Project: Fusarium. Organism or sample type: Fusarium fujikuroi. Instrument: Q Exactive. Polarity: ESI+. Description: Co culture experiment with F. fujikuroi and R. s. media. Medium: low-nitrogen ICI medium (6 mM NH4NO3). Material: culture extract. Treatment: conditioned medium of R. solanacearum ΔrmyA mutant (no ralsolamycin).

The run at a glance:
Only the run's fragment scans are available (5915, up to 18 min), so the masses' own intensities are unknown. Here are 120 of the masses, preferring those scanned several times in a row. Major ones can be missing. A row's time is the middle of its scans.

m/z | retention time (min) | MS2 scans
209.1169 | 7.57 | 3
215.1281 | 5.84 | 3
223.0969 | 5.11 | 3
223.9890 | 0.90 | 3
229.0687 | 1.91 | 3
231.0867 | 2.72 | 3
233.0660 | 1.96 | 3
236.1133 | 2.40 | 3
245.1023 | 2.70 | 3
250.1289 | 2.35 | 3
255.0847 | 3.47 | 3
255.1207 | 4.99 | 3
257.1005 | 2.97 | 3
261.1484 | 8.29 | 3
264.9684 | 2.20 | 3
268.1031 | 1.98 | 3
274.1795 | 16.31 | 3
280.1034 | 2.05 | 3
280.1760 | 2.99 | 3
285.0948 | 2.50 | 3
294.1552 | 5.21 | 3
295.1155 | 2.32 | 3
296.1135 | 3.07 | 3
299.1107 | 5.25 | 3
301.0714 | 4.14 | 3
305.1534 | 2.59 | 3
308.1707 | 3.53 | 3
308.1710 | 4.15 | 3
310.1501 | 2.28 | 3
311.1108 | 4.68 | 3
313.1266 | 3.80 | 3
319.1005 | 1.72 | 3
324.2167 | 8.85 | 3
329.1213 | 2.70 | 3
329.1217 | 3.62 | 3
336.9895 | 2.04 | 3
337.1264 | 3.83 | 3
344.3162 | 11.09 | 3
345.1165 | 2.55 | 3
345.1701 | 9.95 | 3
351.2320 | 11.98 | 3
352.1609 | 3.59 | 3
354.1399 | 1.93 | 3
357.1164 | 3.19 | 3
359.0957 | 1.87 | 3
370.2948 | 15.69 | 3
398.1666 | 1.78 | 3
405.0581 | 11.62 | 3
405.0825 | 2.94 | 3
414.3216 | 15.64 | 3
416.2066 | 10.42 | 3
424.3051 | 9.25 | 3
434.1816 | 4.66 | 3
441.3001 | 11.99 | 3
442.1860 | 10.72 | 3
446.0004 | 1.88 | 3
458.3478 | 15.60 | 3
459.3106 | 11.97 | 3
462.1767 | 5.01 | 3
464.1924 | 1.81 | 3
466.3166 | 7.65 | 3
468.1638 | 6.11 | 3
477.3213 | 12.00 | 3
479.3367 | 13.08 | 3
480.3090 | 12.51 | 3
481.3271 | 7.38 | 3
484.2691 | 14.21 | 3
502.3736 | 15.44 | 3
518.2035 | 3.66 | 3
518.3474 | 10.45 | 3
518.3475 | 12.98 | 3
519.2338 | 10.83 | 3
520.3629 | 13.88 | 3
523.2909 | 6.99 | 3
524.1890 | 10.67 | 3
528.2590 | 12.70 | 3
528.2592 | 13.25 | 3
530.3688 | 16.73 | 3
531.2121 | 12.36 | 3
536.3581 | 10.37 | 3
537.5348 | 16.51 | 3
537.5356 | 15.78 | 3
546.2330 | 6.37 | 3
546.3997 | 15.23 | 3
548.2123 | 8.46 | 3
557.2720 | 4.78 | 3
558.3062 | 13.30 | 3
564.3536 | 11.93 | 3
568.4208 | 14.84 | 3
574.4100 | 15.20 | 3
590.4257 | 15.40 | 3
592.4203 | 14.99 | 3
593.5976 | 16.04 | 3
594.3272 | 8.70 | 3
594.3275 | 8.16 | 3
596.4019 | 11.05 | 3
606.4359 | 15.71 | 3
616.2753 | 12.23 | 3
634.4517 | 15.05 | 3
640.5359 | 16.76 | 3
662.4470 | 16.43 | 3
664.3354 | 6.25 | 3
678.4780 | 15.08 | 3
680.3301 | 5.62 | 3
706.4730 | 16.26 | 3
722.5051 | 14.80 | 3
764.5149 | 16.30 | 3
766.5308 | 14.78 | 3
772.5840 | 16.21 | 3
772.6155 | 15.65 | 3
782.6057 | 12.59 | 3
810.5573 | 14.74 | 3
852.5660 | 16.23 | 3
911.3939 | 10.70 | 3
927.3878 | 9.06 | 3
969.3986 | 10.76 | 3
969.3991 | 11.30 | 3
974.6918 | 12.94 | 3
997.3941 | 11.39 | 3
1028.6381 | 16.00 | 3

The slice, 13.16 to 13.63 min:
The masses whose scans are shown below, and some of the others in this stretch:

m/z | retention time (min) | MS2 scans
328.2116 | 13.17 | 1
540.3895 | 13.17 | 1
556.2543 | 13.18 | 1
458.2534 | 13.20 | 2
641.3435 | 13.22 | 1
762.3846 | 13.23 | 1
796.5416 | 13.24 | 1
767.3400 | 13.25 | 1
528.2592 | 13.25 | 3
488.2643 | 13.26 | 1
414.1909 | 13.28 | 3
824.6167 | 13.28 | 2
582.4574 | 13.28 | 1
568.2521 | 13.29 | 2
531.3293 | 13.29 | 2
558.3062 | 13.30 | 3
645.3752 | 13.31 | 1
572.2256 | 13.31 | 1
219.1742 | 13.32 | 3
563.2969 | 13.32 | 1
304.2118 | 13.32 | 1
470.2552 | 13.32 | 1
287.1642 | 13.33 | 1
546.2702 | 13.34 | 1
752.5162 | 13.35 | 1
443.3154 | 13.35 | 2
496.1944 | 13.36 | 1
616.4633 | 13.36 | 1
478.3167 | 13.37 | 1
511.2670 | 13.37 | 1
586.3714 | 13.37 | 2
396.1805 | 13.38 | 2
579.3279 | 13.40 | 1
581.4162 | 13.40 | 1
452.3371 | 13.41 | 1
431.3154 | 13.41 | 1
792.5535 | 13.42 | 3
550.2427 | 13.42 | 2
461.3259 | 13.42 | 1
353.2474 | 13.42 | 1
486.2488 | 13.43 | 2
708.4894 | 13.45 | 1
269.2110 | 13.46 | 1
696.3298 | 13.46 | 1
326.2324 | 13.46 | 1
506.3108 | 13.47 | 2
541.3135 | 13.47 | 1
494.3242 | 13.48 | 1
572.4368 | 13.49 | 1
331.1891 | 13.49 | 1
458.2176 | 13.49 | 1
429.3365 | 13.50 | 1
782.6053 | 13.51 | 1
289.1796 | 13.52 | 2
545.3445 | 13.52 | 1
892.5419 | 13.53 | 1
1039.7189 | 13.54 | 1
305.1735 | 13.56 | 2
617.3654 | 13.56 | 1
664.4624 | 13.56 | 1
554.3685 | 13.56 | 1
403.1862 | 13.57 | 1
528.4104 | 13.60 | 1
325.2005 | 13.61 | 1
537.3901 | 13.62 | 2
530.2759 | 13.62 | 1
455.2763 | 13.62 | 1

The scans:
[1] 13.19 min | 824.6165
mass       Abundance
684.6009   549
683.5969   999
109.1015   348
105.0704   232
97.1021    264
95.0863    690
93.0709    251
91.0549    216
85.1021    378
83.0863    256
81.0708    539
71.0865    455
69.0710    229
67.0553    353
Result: Ion formula C47H87NO8P+; adduct and structure open. Class: Glycerophospholipids.
Peaks: m/z 683.5969 C45H79O4+; m/z 109.1015 C8H13+; m/z 105.0704 C8H9+; m/z 97.1021 C7H13+; m/z 95.0863 C7H11+; m/z 93.0709 C7H9+; m/z 91.0549 C7H7+; m/z 85.1021 C6H13+; m/z 83.0863 C6H11+; m/z 81.0708 C6H9+; m/z 71.0865 C5H11+; m/z 69.0710 C5H9+; m/z 67.0553 C5H7+

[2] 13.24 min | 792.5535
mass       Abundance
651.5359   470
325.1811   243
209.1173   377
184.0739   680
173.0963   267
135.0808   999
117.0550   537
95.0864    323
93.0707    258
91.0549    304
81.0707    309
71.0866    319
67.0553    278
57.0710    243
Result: Ion formula C45H79NO8P+; adduct and structure open. Class: Glycerophospholipids.
Peaks: m/z 325.1811 C21H25O3+; m/z 209.1173 C12H17O3+; m/z 184.0739 C5H15NO4P+; m/z 173.0963 C12H13O+; m/z 135.0808 C9H11O+; m/z 117.0550 C5H9O3+; m/z 95.0864 C7H11+; m/z 93.0707 C7H9+; m/z 91.0549 C7H7+; m/z 81.0707 C6H9+; m/z 71.0866 C5H11+; m/z 67.0553 C5H7+; m/z 57.0710 C4H9+

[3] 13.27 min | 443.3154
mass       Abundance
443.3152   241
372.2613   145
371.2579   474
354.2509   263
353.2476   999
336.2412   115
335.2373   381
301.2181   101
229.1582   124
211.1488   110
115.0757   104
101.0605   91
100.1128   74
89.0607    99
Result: Ion formula probably C28H43O4+.
Peaks: m/z 443.3152 C28H43O4+ precursor; m/z 371.2579 C24H35O3+ (loss of C4H8O); m/z 353.2476 C24H33O2+ (loss of C4H10O2); m/z 301.2181 C20H29O2+; m/z 211.1488 C16H19+; m/z 115.0757 C6H11O2+; m/z 101.0605 C5H9O2+

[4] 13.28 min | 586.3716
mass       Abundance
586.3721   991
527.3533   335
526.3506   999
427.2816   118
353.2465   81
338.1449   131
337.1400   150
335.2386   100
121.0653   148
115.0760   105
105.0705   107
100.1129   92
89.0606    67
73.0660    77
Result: Ion formula probably C32H53NNaO7+.
Peaks: m/z 586.3721 C32H53NNaO7+ precursor; m/z 526.3506 C30H49NNaO5+ (loss of C2H4O2); m/z 427.2816 C25H40NaO4+; m/z 353.2465 C22H34NaO2+; m/z 121.0653 C8H9O+; m/z 115.0760 C6H11O2+; m/z 105.0705 C8H9+; m/z 100.1129 C6H14N+; m/z 73.0660 C4H9O+

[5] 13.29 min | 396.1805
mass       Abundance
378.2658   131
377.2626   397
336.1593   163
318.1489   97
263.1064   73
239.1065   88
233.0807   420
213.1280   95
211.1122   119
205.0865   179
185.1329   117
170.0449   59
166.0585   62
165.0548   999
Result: Ion formula probably C23H26NO5+.
Peaks: m/z 336.1593 C21H22NO3+ (loss of C2H4O2); m/z 318.1489 C21H20NO2+ (loss of C2H6O3); m/z 239.1065 C16H15O2+; m/z 233.0807 C13H13O4+; m/z 213.1280 C15H17O+; m/z 211.1122 C15H15O+; m/z 205.0865 C12H13O3+; m/z 185.1329 C14H17+; m/z 170.0449 C7H8NO4+; m/z 165.0548 C9H9O3+

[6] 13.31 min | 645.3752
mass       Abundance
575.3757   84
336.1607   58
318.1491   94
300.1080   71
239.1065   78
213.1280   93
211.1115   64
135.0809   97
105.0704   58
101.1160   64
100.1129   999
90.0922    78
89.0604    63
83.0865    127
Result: Fragments with one fitting formula: 135.0809 C9H11O+, 105.0704 C8H9+, 100.1129 C6H14N+, 90.0922 C4H12NO+, 89.0604 C4H9O2+, 83.0865 C6H11+.

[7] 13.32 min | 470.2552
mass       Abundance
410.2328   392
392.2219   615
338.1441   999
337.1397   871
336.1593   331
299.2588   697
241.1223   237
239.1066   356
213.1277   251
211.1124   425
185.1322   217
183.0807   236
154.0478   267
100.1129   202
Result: Fragments with one fitting formula: 100.1129 C6H14N+.

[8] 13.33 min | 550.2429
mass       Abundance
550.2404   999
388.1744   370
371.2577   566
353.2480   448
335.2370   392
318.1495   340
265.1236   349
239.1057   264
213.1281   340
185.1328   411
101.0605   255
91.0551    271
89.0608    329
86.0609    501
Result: Fragments with one fitting formula: 101.0605 C5H9O2+, 91.0551 C7H7+, 86.0609 C4H8NO+. Often a marker: 91.0551 (benzyl or tropylium); isomers are possible.

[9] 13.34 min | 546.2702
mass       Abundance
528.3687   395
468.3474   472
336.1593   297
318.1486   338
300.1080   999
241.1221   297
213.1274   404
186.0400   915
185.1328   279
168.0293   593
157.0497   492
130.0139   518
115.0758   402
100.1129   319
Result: Ion formula probably C29H40NO9+. This scan alone may not settle the call.
Peaks: m/z 336.1593 C21H22NO3+; m/z 318.1486 C18H22O5+•; m/z 300.1080 C13H18NO7+; m/z 213.1274 C15H17O+; m/z 186.0400 C7H8NO5+; m/z 185.1328 C14H17+; m/z 168.0293 C7H6NO4+; m/z 157.0497 C7H9O4+; m/z 130.0139 C4H4NO4+; m/z 115.0758 C6H11O2+; m/z 100.1129 C6H14N+

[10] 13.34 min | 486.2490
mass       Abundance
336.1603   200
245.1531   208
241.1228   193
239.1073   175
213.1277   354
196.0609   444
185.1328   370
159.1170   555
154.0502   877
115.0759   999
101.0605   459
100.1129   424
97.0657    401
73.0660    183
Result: C27H36NO7+; most likely C27H35NO7 as [M+H]+. No structure assigned.
Peaks: m/z 336.1603 C21H22NO3+; m/z 241.1228 C16H17O2+; m/z 239.1073 C16H15O2+; m/z 213.1277 C15H17O+; m/z 196.0609 C9H10NO4+; m/z 185.1328 C14H17+; m/z 159.1170 C12H15+; m/z 154.0502 C7H8NO3+; m/z 115.0759 C6H11O2+; m/z 101.0605 C5H9O2+; m/z 100.1129 C6H14N+; m/z 97.0657 C6H9O+; m/z 73.0660 C4H9O+

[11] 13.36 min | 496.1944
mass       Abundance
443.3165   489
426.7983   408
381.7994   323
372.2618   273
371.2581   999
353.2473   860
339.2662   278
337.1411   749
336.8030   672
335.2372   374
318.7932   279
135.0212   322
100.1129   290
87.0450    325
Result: Fragments with one fitting formula: 100.1129 C6H14N+, 87.0450 C4H7O2+.

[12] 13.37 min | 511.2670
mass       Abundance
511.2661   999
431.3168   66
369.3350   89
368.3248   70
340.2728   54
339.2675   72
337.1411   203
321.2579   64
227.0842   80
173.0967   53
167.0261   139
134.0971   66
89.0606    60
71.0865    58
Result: C28H40NaO7+; most likely C28H40O7 as [M+Na]+. No structure assigned. This ion alone may not settle the call.
Peaks: m/z 511.2661 C28H40NaO7+ precursor; m/z 339.2675 C22H36NaO+; m/z 337.1411 C19H22NaO4+; m/z 321.2579 C24H33+; m/z 173.0967 C12H13O+; m/z 71.0865 C5H11+

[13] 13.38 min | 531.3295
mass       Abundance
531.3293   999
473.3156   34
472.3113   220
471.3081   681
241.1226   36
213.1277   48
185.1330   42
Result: C29H48NaO7+; most likely C29H48O7 as [M+Na]+. No structure assigned.
Peaks: m/z 531.3293 C29H48NaO7+ precursor; m/z 471.3081 C27H44NaO5+ (loss of C2H4O2); m/z 241.1226 C16H17O2+; m/z 213.1277 C15H17O+; m/z 185.1330 C14H17+

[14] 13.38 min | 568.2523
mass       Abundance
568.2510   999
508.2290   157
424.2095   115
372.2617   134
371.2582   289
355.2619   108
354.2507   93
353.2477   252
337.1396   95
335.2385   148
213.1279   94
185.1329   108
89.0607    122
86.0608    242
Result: Fragments with one fitting formula: 89.0607 C4H9O2+, 86.0608 C4H8NO+. Often a marker: 89.0607 (polyethylene glycol unit); isomers are possible.

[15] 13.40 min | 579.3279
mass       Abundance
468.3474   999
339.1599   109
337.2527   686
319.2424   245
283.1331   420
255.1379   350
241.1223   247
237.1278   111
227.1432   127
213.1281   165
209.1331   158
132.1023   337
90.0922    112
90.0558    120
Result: Ion formula probably C33H48NaO7+. This ion alone may not settle the call.
Peaks: m/z 339.1599 C21H23O4+; m/z 319.2424 C24H31+; m/z 283.1331 C18H19O3+; m/z 255.1379 C17H19O2+; m/z 241.1223 C16H17O2+; m/z 237.1278 C17H17O+; m/z 227.1432 C16H19O+; m/z 213.1281 C15H17O+; m/z 209.1331 C16H17+

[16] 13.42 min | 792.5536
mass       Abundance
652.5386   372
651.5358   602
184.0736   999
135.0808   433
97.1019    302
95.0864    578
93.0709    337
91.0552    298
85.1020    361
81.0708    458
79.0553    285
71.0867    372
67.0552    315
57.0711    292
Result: Ion formula probably C45H79NO8P+. Class: Glycerophospholipids.
Peaks: m/z 184.0736 C5H15NO4P+; m/z 135.0808 C9H11O+; m/z 97.1019 C7H13+; m/z 95.0864 C7H11+; m/z 93.0709 C7H9+; m/z 91.0552 C7H7+; m/z 85.1020 C6H13+; m/z 81.0708 C6H9+; m/z 79.0553 C6H7+; m/z 71.0867 C5H11+; m/z 67.0552 C5H7+; m/z 57.0711 C4H9+

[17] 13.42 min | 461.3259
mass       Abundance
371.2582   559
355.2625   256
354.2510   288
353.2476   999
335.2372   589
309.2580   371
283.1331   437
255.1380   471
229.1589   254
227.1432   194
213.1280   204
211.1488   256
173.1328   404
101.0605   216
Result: Ion formula probably C28H45O5+.

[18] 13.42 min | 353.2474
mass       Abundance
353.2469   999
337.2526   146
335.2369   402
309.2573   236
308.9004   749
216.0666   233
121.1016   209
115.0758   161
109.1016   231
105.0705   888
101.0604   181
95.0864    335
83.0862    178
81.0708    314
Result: Ion formula probably C24H33O2+.
Peaks: m/z 353.2469 C24H33O2+ precursor; m/z 335.2369 C24H31O+ (loss of H2O); m/z 121.1016 C9H13+; m/z 115.0758 C6H11O2+; m/z 109.1016 C8H13+; m/z 105.0705 C8H9+; m/z 101.0604 C5H9O2+; m/z 95.0864 C7H11+; m/z 83.0862 C6H11+; m/z 81.0708 C6H9+

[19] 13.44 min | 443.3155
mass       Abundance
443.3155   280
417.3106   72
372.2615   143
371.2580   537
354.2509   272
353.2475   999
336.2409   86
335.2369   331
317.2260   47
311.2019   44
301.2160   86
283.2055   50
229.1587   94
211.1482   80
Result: Ion formula probably C28H43O4+.
Peaks: m/z 443.3155 C28H43O4+ precursor; m/z 371.2580 C24H35O3+ (loss of C4H8O); m/z 353.2475 C24H33O2+ (loss of C4H10O2); m/z 311.2019 C21H27O2+; m/z 283.2055 C20H27O+; m/z 229.1587 C16H21O+; m/z 211.1482 C16H19+

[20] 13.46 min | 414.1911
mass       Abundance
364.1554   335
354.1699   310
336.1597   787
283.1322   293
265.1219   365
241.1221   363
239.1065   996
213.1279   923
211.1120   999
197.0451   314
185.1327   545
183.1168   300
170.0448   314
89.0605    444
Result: C23H28NO6+; most likely C23H27NO6 as [M+H]+. No structure assigned.
Peaks: m/z 364.1554 C22H22NO4+; m/z 354.1699 C21H24NO4+ (loss of C2H4O2); m/z 336.1597 C21H22NO3+ (loss of C2H6O3); m/z 241.1221 C16H17O2+; m/z 239.1065 C16H15O2+; m/z 213.1279 C15H17O+; m/z 211.1120 C15H15O+; m/z 197.0451 C9H9O5+; m/z 185.1327 C14H17+; m/z 183.1168 C14H15+; m/z 170.0448 C7H8NO4+

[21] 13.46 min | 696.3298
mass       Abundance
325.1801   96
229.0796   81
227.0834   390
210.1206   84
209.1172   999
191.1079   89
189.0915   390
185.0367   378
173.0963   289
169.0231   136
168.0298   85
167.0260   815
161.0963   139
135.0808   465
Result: C39H51ClNO8+; most likely C39H47ClO8 as [M+NH4]+. No structure assigned.
Structure candidates for C39H47ClO8 [M+NH4]+, most likely first: CC(C)(c1ccc(OCC(O)CO)cc1)c1ccc(OCC(O)COc2ccc(C(C)(C)c3ccc(OCC(O)CCl)cc3)cc2)cc1 (in silico): 0.21; other: 0.79
Peaks: m/z 229.0796 C15H14Cl+; m/z 227.0834 C12H16ClO2+; m/z 209.1172 C12H17O3+; m/z 191.1079 C12H15O2+; m/z 189.0915 C12H13O2+; m/z 185.0367 C9H10ClO2+; m/z 173.0963 C12H13O+; m/z 167.0260 C9H8ClO+; m/z 161.0963 C11H13O+; m/z 135.0808 C9H11O+

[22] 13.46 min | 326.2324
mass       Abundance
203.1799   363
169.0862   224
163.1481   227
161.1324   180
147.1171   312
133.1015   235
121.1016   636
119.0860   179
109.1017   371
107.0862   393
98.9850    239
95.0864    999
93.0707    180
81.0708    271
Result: Ion formula C18H32NO4+; adduct and structure open.
Peaks: m/z 203.1799 C15H23+; m/z 169.0862 C9H13O3+; m/z 163.1481 C12H19+; m/z 161.1324 C12H17+; m/z 147.1171 C11H15+; m/z 133.1015 C10H13+; m/z 121.1016 C9H13+; m/z 119.0860 C9H11+; m/z 109.1017 C8H13+; m/z 107.0862 C8H11+; m/z 95.0864 C7H11+; m/z 93.0707 C7H9+; m/z 81.0708 C6H9+

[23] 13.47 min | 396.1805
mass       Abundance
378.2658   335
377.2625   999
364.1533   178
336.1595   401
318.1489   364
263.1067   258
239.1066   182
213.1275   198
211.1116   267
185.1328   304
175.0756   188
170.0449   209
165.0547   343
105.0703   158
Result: Ion formula probably C23H26NO5+.
Peaks: m/z 336.1595 C21H22NO3+ (loss of C2H4O2); m/z 318.1489 C21H20NO2+ (loss of C2H6O3); m/z 263.1067 C18H15O2+; m/z 239.1066 C16H15O2+; m/z 213.1275 C15H17O+; m/z 211.1116 C15H15O+; m/z 185.1328 C14H17+; m/z 175.0756 C11H11O2+; m/z 170.0449 C7H8NO4+; m/z 165.0547 C9H9O3+; m/z 105.0703 C8H9+

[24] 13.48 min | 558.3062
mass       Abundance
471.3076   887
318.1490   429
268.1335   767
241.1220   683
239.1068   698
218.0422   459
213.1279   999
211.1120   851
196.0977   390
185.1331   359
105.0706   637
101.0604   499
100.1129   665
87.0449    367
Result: Ion formula probably C31H44NO8+.
Peaks: m/z 268.1335 C17H18NO2+; m/z 239.1068 C16H15O2+; m/z 218.0422 C8H10O7+•; m/z 213.1279 C15H17O+; m/z 211.1120 C15H15O+; m/z 196.0977 C10H14NO3+; m/z 185.1331 C14H17+; m/z 105.0706 C8H9+; m/z 101.0604 C5H9O2+; m/z 100.1129 C6H14N+; m/z 87.0449 C4H7O2+

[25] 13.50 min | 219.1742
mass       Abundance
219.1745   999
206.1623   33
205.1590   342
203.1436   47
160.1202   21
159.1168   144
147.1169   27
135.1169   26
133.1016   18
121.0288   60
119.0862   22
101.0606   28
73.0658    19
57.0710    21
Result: Ion formula C15H23O+; adduct and structure open.
Peaks: m/z 219.1745 C15H23O+ precursor; m/z 205.1590 C14H21O+ (loss of CH2); m/z 203.1436 C14H19O+ (loss of CH4); m/z 159.1168 C12H15+ (loss of C3H8O); m/z 147.1169 C11H15+ (loss of C4H8O); m/z 135.1169 C10H15+ (loss of C5H8O); m/z 133.1016 C10H13+ (loss of C5H10O); m/z 119.0862 C9H11+; m/z 73.0658 C4H9O+; m/z 57.0710 C4H9+

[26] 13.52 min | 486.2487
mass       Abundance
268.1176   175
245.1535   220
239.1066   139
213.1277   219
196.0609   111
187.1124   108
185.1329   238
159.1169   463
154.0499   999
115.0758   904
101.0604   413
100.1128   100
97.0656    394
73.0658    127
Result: C27H36NO7+; most likely C27H35NO7 as [M+H]+. No structure assigned.
Peaks: m/z 245.1535 C16H21O2+; m/z 239.1066 C16H15O2+; m/z 213.1277 C15H17O+; m/z 196.0609 C9H10NO4+; m/z 187.1124 C13H15O+; m/z 185.1329 C14H17+; m/z 159.1169 C12H15+; m/z 154.0499 C7H8NO3+; m/z 115.0758 C6H11O2+; m/z 101.0604 C5H9O2+; m/z 100.1128 C6H14N+; m/z 97.0656 C6H9O+; m/z 73.0658 C4H9O+

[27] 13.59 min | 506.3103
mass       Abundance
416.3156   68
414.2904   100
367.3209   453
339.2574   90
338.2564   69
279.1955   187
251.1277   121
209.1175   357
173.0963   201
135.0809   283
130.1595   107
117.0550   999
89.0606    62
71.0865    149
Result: C28H44NO7+; most likely C28H40O7 as [M+NH4]+. No structure assigned.
Peaks: m/z 338.2564 C16H36NO6+; m/z 279.1955 C17H27O3+; m/z 251.1277 C14H19O4+; m/z 209.1175 C12H17O3+; m/z 173.0963 C12H13O+; m/z 135.0809 C9H11O+; m/z 117.0550 C5H9O3+; m/z 71.0865 C5H11+

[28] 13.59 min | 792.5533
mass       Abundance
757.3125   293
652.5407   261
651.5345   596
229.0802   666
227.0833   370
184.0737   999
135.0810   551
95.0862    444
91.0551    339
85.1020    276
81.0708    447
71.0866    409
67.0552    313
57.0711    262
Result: Ion formula C45H79NO8P+; adduct and structure open. Class: Glycerophospholipids.
Peaks: m/z 227.0833 C11H16O3P+; m/z 184.0737 C5H15NO4P+; m/z 135.0810 C9H11O+; m/z 95.0862 C7H11+; m/z 91.0551 C7H7+; m/z 85.1020 C6H13+; m/z 81.0708 C6H9+; m/z 71.0866 C5H11+; m/z 67.0552 C5H7+; m/z 57.0711 C4H9+

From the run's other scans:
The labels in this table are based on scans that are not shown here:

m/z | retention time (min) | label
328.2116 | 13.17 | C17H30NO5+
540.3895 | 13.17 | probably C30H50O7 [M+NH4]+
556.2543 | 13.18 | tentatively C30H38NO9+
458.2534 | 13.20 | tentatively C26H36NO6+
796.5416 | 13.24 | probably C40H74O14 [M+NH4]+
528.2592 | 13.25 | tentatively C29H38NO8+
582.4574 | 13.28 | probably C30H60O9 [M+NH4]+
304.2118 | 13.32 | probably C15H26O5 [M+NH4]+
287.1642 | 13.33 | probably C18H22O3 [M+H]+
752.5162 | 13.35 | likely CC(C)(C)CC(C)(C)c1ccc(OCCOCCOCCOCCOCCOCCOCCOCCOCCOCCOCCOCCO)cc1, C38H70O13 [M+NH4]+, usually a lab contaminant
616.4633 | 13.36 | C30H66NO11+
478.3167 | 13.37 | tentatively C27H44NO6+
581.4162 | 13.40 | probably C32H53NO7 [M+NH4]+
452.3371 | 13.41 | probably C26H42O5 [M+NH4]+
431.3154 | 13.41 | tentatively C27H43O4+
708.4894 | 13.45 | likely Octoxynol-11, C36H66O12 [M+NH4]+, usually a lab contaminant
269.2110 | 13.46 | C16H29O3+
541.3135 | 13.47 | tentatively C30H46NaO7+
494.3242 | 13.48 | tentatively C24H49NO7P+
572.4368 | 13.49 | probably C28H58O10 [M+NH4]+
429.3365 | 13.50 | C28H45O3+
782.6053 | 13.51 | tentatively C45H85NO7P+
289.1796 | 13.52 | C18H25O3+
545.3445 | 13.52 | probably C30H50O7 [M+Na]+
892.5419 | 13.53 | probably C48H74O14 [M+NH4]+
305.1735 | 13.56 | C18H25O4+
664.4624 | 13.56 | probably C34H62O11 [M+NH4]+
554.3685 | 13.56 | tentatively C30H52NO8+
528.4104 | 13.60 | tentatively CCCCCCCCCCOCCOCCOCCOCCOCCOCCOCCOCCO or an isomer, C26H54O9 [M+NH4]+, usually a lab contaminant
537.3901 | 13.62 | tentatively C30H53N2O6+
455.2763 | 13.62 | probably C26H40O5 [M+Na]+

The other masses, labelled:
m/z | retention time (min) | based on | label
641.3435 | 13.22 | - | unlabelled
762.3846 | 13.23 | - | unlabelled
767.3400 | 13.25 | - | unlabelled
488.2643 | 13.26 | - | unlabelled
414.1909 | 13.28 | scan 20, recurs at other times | probably C23H27NO6 [M+H]+ (perhaps background, or a peak's tail)
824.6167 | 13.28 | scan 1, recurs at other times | C47H87NO8P+ (perhaps background, or a peak's tail)
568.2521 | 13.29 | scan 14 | unlabelled
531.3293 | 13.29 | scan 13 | probably C29H48O7 [M+Na]+
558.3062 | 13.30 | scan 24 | tentatively C31H44NO8+
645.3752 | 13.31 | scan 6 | unlabelled
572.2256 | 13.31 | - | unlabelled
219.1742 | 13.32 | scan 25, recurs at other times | C15H23O+ (perhaps background, or a peak's tail)
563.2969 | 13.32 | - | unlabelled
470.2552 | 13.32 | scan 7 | unlabelled
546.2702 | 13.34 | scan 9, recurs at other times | tentatively C29H40NO9+ (perhaps background, or a peak's tail)
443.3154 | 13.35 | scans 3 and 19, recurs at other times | tentatively C28H43O4+ (perhaps background, or a peak's tail)
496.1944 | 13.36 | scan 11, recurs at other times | unlabelled (perhaps background, or a peak's tail)
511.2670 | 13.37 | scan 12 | probably C28H40O7 [M+Na]+
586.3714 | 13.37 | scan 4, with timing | probably [M+Na]+ of the molecule that gives 581.4162 (C32H53NO7)
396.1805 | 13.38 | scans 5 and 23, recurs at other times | tentatively C23H26NO5+ (perhaps background, or a peak's tail)
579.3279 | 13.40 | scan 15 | tentatively C33H48NaO7+
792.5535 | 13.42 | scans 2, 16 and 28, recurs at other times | C45H79NO8P+ (perhaps background, or a peak's tail)
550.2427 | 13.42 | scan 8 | unlabelled
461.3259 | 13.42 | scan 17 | tentatively C28H45O5+
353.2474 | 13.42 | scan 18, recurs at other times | tentatively C24H33O2+ (perhaps background, or a peak's tail)
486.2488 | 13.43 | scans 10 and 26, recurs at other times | probably C27H35NO7 [M+H]+ (perhaps background, or a peak's tail)
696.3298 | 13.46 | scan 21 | probably C39H47ClO8 [M+NH4]+
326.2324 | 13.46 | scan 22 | C18H32NO4+
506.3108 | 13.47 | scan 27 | probably C28H40O7 [M+NH4]+
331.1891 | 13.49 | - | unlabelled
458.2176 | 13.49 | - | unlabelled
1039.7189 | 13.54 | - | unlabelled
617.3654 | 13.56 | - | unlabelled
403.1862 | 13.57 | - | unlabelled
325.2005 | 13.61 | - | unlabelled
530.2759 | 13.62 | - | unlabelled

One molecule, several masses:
- At 13.40 min, 2 masses probably come from one molecule, C32H53NO7: 581.4162 [M+NH4]+ and 586.3714 [M+Na]+.